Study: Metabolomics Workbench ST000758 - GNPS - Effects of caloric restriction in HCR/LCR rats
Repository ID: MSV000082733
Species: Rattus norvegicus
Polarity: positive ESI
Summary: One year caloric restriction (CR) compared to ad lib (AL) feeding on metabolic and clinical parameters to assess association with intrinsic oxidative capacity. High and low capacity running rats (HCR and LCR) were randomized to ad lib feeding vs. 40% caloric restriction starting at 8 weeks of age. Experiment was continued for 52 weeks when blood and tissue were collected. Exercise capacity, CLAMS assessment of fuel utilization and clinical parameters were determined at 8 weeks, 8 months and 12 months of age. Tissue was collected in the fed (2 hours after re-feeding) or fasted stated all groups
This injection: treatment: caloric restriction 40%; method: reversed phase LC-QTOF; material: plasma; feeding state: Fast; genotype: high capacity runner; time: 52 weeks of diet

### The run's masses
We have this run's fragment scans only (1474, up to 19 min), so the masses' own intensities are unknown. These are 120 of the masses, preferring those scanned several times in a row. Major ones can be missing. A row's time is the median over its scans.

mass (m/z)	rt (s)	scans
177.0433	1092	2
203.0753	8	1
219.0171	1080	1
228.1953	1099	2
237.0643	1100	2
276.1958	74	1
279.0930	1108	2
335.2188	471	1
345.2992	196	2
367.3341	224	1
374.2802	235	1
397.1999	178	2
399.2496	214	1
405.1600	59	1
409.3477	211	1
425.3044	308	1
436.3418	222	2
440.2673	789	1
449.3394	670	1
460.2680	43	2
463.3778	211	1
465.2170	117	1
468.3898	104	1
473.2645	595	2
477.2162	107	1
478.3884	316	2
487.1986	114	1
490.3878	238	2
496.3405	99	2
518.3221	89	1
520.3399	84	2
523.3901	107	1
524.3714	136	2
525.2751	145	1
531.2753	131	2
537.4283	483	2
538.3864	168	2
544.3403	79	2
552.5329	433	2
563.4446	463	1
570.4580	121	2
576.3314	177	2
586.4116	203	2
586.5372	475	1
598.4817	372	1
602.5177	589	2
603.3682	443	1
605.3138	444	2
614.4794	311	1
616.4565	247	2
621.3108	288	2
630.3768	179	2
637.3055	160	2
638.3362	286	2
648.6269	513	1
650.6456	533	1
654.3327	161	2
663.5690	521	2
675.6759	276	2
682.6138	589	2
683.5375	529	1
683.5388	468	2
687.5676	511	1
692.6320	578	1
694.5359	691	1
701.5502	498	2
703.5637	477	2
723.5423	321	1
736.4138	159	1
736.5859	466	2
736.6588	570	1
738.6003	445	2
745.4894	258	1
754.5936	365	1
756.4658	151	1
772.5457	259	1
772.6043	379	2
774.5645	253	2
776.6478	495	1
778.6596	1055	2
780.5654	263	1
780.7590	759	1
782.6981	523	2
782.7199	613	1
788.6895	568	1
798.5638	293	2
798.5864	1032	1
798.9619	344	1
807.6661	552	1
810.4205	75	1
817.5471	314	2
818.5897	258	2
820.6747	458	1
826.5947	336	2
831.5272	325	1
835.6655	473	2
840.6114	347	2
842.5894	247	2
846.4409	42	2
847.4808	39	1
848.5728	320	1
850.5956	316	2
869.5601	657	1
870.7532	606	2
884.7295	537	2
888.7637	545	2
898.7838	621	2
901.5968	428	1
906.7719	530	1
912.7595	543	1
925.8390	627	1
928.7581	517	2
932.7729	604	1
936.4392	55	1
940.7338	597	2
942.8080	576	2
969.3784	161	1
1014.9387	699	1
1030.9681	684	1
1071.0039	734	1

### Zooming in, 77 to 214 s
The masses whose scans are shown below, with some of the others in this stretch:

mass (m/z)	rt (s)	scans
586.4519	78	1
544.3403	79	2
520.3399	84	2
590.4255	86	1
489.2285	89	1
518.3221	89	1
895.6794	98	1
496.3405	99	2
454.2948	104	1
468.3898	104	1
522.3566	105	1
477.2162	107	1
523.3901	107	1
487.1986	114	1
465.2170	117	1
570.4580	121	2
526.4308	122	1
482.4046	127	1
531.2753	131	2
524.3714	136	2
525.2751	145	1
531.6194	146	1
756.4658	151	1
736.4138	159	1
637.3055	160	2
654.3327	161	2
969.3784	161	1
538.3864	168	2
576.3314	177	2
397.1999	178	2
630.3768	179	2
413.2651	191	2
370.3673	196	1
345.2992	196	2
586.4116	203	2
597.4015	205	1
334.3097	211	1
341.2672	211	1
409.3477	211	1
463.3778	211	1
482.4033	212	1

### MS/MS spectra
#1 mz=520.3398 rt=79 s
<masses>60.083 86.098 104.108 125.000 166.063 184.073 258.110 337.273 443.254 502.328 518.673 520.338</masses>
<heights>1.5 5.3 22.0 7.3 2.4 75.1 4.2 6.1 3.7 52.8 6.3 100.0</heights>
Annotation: LPC 18:2, C26H50NO7P, [M+H]+; lysophosphatidylcholine by its class-specific fragments. The chain is known only by its carbons and double bonds.
Assigned peaks:
- 104.108 C5H14NO+
- 125.000 C2H6O4P+
- 184.073 C5H15NO4P+
- 258.110 C8H21NO6P+
- 337.273 C21H37O3+
- 443.254 C23H40O6P+
- 502.328 C26H49NO6P+ (loss of H2O)
- 520.338 C26H51NO7P+ precursor

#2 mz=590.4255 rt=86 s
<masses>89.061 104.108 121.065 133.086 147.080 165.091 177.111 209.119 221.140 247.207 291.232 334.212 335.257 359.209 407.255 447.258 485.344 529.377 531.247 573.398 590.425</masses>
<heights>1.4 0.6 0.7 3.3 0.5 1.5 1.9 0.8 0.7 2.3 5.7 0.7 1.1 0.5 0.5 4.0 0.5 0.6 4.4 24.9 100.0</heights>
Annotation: C31H60NO9+; most likely C31H56O9 as [M+NH4]+. No structure assigned.
Assigned peaks:
- 165.091 C10H13O2+
- 247.207 C17H27O+
- 291.232 C19H31O2+
- 447.258 C22H39O9+
- 573.398 C31H57O9+ (loss of NH3)
- 590.425 C31H60NO9+ precursor
Possible structures for C31H56O9 [M+NH4]+ (probability):
- CCCCCCCCCc1ccc(OCCOCCOCCOCCOCCOCCOCCOCCO)cc1 0.43
- CCCCCCC(C)(C)c1ccc(OCCOCCOCCOCCOCCOCCOCCOCCO)cc1 0.11
- CCCCC(CCCC)c1ccc(OCCOCCOCCOCCOCCOCCOCCOCCO)cc1 0.04
- CCC(C)CCC(CC)c1ccc(OCCOCCOCCOCCOCCOCCOCCOCCO)cc1 0.04
- something else 0.38

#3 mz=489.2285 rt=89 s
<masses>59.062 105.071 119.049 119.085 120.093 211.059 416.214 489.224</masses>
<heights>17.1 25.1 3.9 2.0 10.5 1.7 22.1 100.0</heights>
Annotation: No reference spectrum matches. Formula: undetermined. Low-mass fragments fit 119.085 C9H11+, 105.071 C8H9+.

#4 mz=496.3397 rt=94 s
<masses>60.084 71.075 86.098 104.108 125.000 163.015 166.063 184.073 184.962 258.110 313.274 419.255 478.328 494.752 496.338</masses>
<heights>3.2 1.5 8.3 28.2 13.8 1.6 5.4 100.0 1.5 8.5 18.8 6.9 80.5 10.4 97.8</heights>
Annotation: Lipid: LPC 16:0 (C24H50NO7P, [M+H]+). Branching and the place of the chain on the backbone are not determined.
Assigned peaks:
- 104.108 C5H14NO+
- 125.000 C2H6O4P+
- 166.063 C5H13NO3P+
- 184.073 C5H15NO4P+
- 258.110 C8H21NO6P+
- 313.274 C19H37O3+
- 419.255 C21H40O6P+
- 478.328 C24H49NO6P+ (loss of H2O)
- 496.338 C24H51NO7P+ precursor

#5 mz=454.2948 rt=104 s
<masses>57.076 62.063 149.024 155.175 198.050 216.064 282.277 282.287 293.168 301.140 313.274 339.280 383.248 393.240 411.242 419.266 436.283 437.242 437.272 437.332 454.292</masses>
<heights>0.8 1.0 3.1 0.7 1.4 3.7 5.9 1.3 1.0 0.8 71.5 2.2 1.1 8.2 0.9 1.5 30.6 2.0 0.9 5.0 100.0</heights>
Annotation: Tentatively the lipid LPE 16:0 (C21H44NO7P, [M+H]+).
Assigned peaks:
- 149.024 C8H5O3+
- 216.064 C5H15NO6P+
- 313.274 C19H37O3+
- 393.240 C19H38O6P+ (loss of C2H7NO)
- 436.283 C21H43NO6P+ (loss of H2O)
- 454.292 C21H45NO7P+ precursor

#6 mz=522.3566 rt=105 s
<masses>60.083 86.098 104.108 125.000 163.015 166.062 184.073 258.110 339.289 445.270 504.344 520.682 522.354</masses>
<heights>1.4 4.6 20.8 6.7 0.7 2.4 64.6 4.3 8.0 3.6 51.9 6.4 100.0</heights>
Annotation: Fragments are those of a lysophosphatidylcholine. Mass fits LPC 18:1, C26H52NO7P, as [M+H]+.
Assigned peaks:
- 104.108 C5H14NO+
- 125.000 C2H6O4P+
- 184.073 C5H15NO4P+
- 258.110 C8H21NO6P+
- 339.289 C21H39O3+
- 445.270 C23H42O6P+
- 504.344 C26H51NO6P+ (loss of H2O)
- 522.354 C26H53NO7P+ precursor

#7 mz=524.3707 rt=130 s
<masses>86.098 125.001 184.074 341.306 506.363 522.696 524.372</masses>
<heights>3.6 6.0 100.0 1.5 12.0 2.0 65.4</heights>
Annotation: Composition C26H55NO7P+; not identified further.
Assigned peaks:
- 125.001 C2H6O4P+
- 184.074 C5H15NO4P+
- 506.363 C26H53NO6P+ (loss of H2O)
- 524.372 C26H55NO7P+ precursor

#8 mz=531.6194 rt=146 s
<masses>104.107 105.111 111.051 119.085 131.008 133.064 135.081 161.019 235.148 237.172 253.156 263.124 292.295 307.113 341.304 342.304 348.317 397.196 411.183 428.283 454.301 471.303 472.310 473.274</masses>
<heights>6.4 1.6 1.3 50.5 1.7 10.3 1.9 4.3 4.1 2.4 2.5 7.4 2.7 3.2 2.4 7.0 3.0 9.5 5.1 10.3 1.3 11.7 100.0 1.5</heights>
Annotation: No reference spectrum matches. Formula: undetermined. Low-mass fragments fit 119.085 C9H11+, 104.107 C5H14NO+.

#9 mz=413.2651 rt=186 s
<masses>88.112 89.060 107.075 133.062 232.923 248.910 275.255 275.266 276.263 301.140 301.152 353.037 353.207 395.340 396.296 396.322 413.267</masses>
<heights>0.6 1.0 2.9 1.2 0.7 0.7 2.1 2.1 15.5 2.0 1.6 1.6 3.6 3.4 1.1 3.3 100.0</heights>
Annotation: Composition C24H38NaO4+; not identified further. This ion alone may not settle the call.

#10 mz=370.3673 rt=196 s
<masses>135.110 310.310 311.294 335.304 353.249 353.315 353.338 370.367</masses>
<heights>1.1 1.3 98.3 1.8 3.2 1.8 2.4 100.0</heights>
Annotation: Composition C23H48NO2+; not identified further.
Assigned peaks:
- 311.294 C20H39O2+ (loss of C3H9N)
- 370.367 C23H48NO2+ precursor

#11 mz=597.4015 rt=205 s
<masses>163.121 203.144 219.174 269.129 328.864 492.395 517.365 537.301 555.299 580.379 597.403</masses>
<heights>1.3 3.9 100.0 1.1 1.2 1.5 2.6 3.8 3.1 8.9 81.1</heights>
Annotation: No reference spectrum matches. Candidate ion formulas, none certain: C39H53N2O3+, score 0.29; C34H53N4O5+, score 0.14.

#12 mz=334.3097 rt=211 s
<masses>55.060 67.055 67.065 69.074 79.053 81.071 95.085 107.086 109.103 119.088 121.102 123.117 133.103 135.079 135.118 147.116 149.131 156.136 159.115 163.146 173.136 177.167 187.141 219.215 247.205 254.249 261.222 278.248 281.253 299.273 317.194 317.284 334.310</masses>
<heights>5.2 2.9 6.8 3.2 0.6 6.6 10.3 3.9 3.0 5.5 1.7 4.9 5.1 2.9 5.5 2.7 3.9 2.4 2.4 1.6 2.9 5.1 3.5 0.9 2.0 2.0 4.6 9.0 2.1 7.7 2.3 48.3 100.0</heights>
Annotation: Composition C22H40NO+; not identified further.
Assigned peaks:
- 81.071 C6H9+
- 95.085 C7H11+
- 107.086 C8H11+
- 123.117 C9H15+
- 147.116 C11H15+
- 247.205 C17H27O+ (loss of C5H13N)
- 254.249 C16H32NO+ (loss of C6H8)
- 261.222 C18H29O+ (loss of C4H11N)
- 278.248 C18H32NO+ (loss of C4H8)
- 299.273 C22H35+ (loss of H2O + NH3)
- 317.284 C22H37O+ (loss of NH3)
- 334.310 C22H40NO+ precursor

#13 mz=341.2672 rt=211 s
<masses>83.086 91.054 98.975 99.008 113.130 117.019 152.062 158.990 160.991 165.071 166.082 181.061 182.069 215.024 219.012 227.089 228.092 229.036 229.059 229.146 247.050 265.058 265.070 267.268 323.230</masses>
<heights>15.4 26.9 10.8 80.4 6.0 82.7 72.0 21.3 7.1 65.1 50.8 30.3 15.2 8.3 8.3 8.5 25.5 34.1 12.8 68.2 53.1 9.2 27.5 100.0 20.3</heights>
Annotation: Tentative composition C20H37O4+.

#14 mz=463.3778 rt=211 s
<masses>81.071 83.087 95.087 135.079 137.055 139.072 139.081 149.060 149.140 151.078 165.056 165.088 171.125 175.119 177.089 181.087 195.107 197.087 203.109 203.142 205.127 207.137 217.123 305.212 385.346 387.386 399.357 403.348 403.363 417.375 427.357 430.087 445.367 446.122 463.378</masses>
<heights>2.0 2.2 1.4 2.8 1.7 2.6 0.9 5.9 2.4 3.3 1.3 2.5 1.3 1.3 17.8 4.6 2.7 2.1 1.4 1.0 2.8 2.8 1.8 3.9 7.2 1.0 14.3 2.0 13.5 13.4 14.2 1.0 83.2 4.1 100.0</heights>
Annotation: Tentative composition C29H51O4+. A better scan would help confirm this.
Assigned peaks:
- 149.060 C9H9O2+
- 181.087 C10H13O3+
- 305.212 C19H29O3+
- 385.346 C27H45O+ (loss of C2H6O3)
- 417.375 C28H49O2+ (loss of CH2O2)
- 427.357 C29H47O2+ (loss of 2 H2O)
- 445.367 C29H49O3+ (loss of H2O)
- 463.378 C29H51O4+ precursor

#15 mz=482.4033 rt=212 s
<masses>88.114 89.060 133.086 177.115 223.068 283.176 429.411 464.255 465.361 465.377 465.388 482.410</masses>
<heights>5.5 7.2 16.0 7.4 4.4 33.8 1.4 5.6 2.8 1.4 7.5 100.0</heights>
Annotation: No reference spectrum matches. Formula: undetermined. Low-mass fragments fit 133.086 C6H13O3+, 89.060 C4H9O2+. Possible markers: 133.086 (polyethylene glycol unit), 89.060 (polyethylene glycol unit).

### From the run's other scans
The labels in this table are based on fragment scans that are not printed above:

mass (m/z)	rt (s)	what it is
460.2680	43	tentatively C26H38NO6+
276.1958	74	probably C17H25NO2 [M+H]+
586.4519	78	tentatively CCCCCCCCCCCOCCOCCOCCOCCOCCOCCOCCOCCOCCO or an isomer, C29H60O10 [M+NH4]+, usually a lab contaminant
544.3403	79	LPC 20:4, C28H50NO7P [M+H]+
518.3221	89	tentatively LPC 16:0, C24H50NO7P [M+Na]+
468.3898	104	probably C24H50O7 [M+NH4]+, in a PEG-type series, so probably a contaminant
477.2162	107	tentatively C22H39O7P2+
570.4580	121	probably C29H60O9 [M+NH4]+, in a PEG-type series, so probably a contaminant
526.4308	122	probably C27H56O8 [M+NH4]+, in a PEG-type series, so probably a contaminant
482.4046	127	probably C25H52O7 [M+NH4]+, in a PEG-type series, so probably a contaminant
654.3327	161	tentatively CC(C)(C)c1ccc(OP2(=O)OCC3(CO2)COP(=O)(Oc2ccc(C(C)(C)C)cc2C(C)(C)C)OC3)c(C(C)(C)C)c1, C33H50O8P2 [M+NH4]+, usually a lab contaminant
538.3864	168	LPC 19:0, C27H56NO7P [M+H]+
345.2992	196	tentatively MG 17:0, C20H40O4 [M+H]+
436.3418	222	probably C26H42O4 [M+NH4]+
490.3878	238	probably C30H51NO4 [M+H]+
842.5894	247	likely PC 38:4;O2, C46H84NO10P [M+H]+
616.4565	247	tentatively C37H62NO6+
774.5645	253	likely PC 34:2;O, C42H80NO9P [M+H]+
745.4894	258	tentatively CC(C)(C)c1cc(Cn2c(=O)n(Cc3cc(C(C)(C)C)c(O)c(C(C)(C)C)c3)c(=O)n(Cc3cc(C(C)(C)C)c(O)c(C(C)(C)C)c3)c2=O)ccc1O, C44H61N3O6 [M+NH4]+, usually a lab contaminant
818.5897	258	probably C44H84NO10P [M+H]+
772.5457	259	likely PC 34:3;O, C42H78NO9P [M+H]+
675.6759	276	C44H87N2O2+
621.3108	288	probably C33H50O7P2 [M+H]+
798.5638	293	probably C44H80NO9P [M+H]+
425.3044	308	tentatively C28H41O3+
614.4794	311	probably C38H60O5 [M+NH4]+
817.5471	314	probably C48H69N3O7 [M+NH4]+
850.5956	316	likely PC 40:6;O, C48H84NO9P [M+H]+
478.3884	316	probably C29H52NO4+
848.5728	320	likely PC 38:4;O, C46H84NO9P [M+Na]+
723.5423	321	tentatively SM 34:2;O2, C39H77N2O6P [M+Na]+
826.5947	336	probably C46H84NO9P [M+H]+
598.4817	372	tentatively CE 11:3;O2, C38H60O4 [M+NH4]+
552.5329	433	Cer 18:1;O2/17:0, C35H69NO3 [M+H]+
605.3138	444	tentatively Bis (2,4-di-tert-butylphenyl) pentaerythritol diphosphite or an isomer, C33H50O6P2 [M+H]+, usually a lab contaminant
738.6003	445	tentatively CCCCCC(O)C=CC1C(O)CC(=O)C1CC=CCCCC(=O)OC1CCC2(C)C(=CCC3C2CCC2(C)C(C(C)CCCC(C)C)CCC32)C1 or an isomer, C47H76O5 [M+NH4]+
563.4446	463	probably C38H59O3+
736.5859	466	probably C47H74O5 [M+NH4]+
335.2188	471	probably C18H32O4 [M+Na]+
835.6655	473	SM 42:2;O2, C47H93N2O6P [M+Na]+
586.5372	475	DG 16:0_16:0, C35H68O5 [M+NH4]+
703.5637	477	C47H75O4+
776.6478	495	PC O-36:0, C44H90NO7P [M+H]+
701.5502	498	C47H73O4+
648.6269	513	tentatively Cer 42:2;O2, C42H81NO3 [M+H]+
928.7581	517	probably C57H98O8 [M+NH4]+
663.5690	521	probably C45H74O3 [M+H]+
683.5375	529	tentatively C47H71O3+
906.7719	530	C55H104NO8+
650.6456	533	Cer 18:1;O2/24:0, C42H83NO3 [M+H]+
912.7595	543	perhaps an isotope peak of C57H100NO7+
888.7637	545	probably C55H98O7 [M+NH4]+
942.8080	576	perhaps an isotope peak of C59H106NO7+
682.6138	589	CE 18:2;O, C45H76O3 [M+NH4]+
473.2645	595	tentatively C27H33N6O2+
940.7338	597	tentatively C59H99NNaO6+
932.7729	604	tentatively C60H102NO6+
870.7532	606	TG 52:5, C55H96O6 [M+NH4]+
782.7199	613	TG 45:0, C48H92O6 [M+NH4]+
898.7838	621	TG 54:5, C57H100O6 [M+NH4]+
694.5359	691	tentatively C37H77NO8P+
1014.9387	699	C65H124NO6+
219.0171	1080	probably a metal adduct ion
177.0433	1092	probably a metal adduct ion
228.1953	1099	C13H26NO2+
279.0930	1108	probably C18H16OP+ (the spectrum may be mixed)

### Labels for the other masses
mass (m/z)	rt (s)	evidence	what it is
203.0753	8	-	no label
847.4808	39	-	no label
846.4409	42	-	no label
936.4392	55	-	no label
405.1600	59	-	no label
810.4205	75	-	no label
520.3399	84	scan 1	LPC 18:2, C26H50NO7P [M+H]+
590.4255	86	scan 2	probably C31H56O9 [M+NH4]+
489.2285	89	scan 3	no label
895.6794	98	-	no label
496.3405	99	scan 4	LPC 16:0, C24H50NO7P [M+H]+
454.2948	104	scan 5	tentatively LPE 16:0, C21H44NO7P [M+H]+
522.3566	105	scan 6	LPC 18:1, C26H52NO7P [M+H]+
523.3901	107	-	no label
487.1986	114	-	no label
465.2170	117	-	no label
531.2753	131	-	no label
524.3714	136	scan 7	C26H55NO7P+
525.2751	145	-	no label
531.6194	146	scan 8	no label
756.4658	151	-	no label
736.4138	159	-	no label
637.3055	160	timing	probably [M+H]+ of the molecule that gives 654.3327 (C33H50O8P2), usually a lab contaminant
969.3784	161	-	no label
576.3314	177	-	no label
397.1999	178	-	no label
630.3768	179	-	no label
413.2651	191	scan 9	probably C24H38NaO4+
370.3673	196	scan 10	C23H48NO2+
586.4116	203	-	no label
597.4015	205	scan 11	no label
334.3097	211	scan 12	C22H40NO+
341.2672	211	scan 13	tentatively C20H37O4+
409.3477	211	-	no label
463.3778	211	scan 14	tentatively C29H51O4+
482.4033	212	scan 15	no label
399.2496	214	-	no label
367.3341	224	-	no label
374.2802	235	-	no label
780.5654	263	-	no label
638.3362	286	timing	probably [M+NH4]+ of the molecule that gives 621.3108 (C33H50O7P2)
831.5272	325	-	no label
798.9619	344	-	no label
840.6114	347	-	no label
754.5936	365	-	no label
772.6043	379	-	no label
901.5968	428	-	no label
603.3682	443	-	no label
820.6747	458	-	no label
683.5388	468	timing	probably [M+H-2H2O]+ of the molecule that gives 736.5859 (C47H74O5)
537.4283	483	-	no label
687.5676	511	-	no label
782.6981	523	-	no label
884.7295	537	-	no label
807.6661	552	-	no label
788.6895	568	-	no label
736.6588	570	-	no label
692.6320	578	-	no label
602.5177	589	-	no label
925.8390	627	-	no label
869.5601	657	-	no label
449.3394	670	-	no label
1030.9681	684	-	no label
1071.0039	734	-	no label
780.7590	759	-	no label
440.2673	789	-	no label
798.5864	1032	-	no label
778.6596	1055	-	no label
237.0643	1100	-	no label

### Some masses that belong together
- At 161 s, 2 masses probably come from one molecule, tentatively CC(C)(C)c1ccc(OP2(=O)OCC3(CO2)COP(=O)(Oc2ccc(C(C)(C)C)cc2C(C)(C)C)OC3)c(C(C)(C)C)c1 (C33H50O8P2), usually a lab contaminant: 654.3327 [M+NH4]+ and 637.3055 [M+H]+.
- At 288 s, 2 masses probably come from one molecule, C33H50O7P2: 621.3108 [M+H]+ and 638.3362 [M+NH4]+.
- At 466 s, 2 masses probably come from one molecule, C47H74O5: 736.5859 [M+NH4]+ and 683.5388 [M+H-2H2O]+.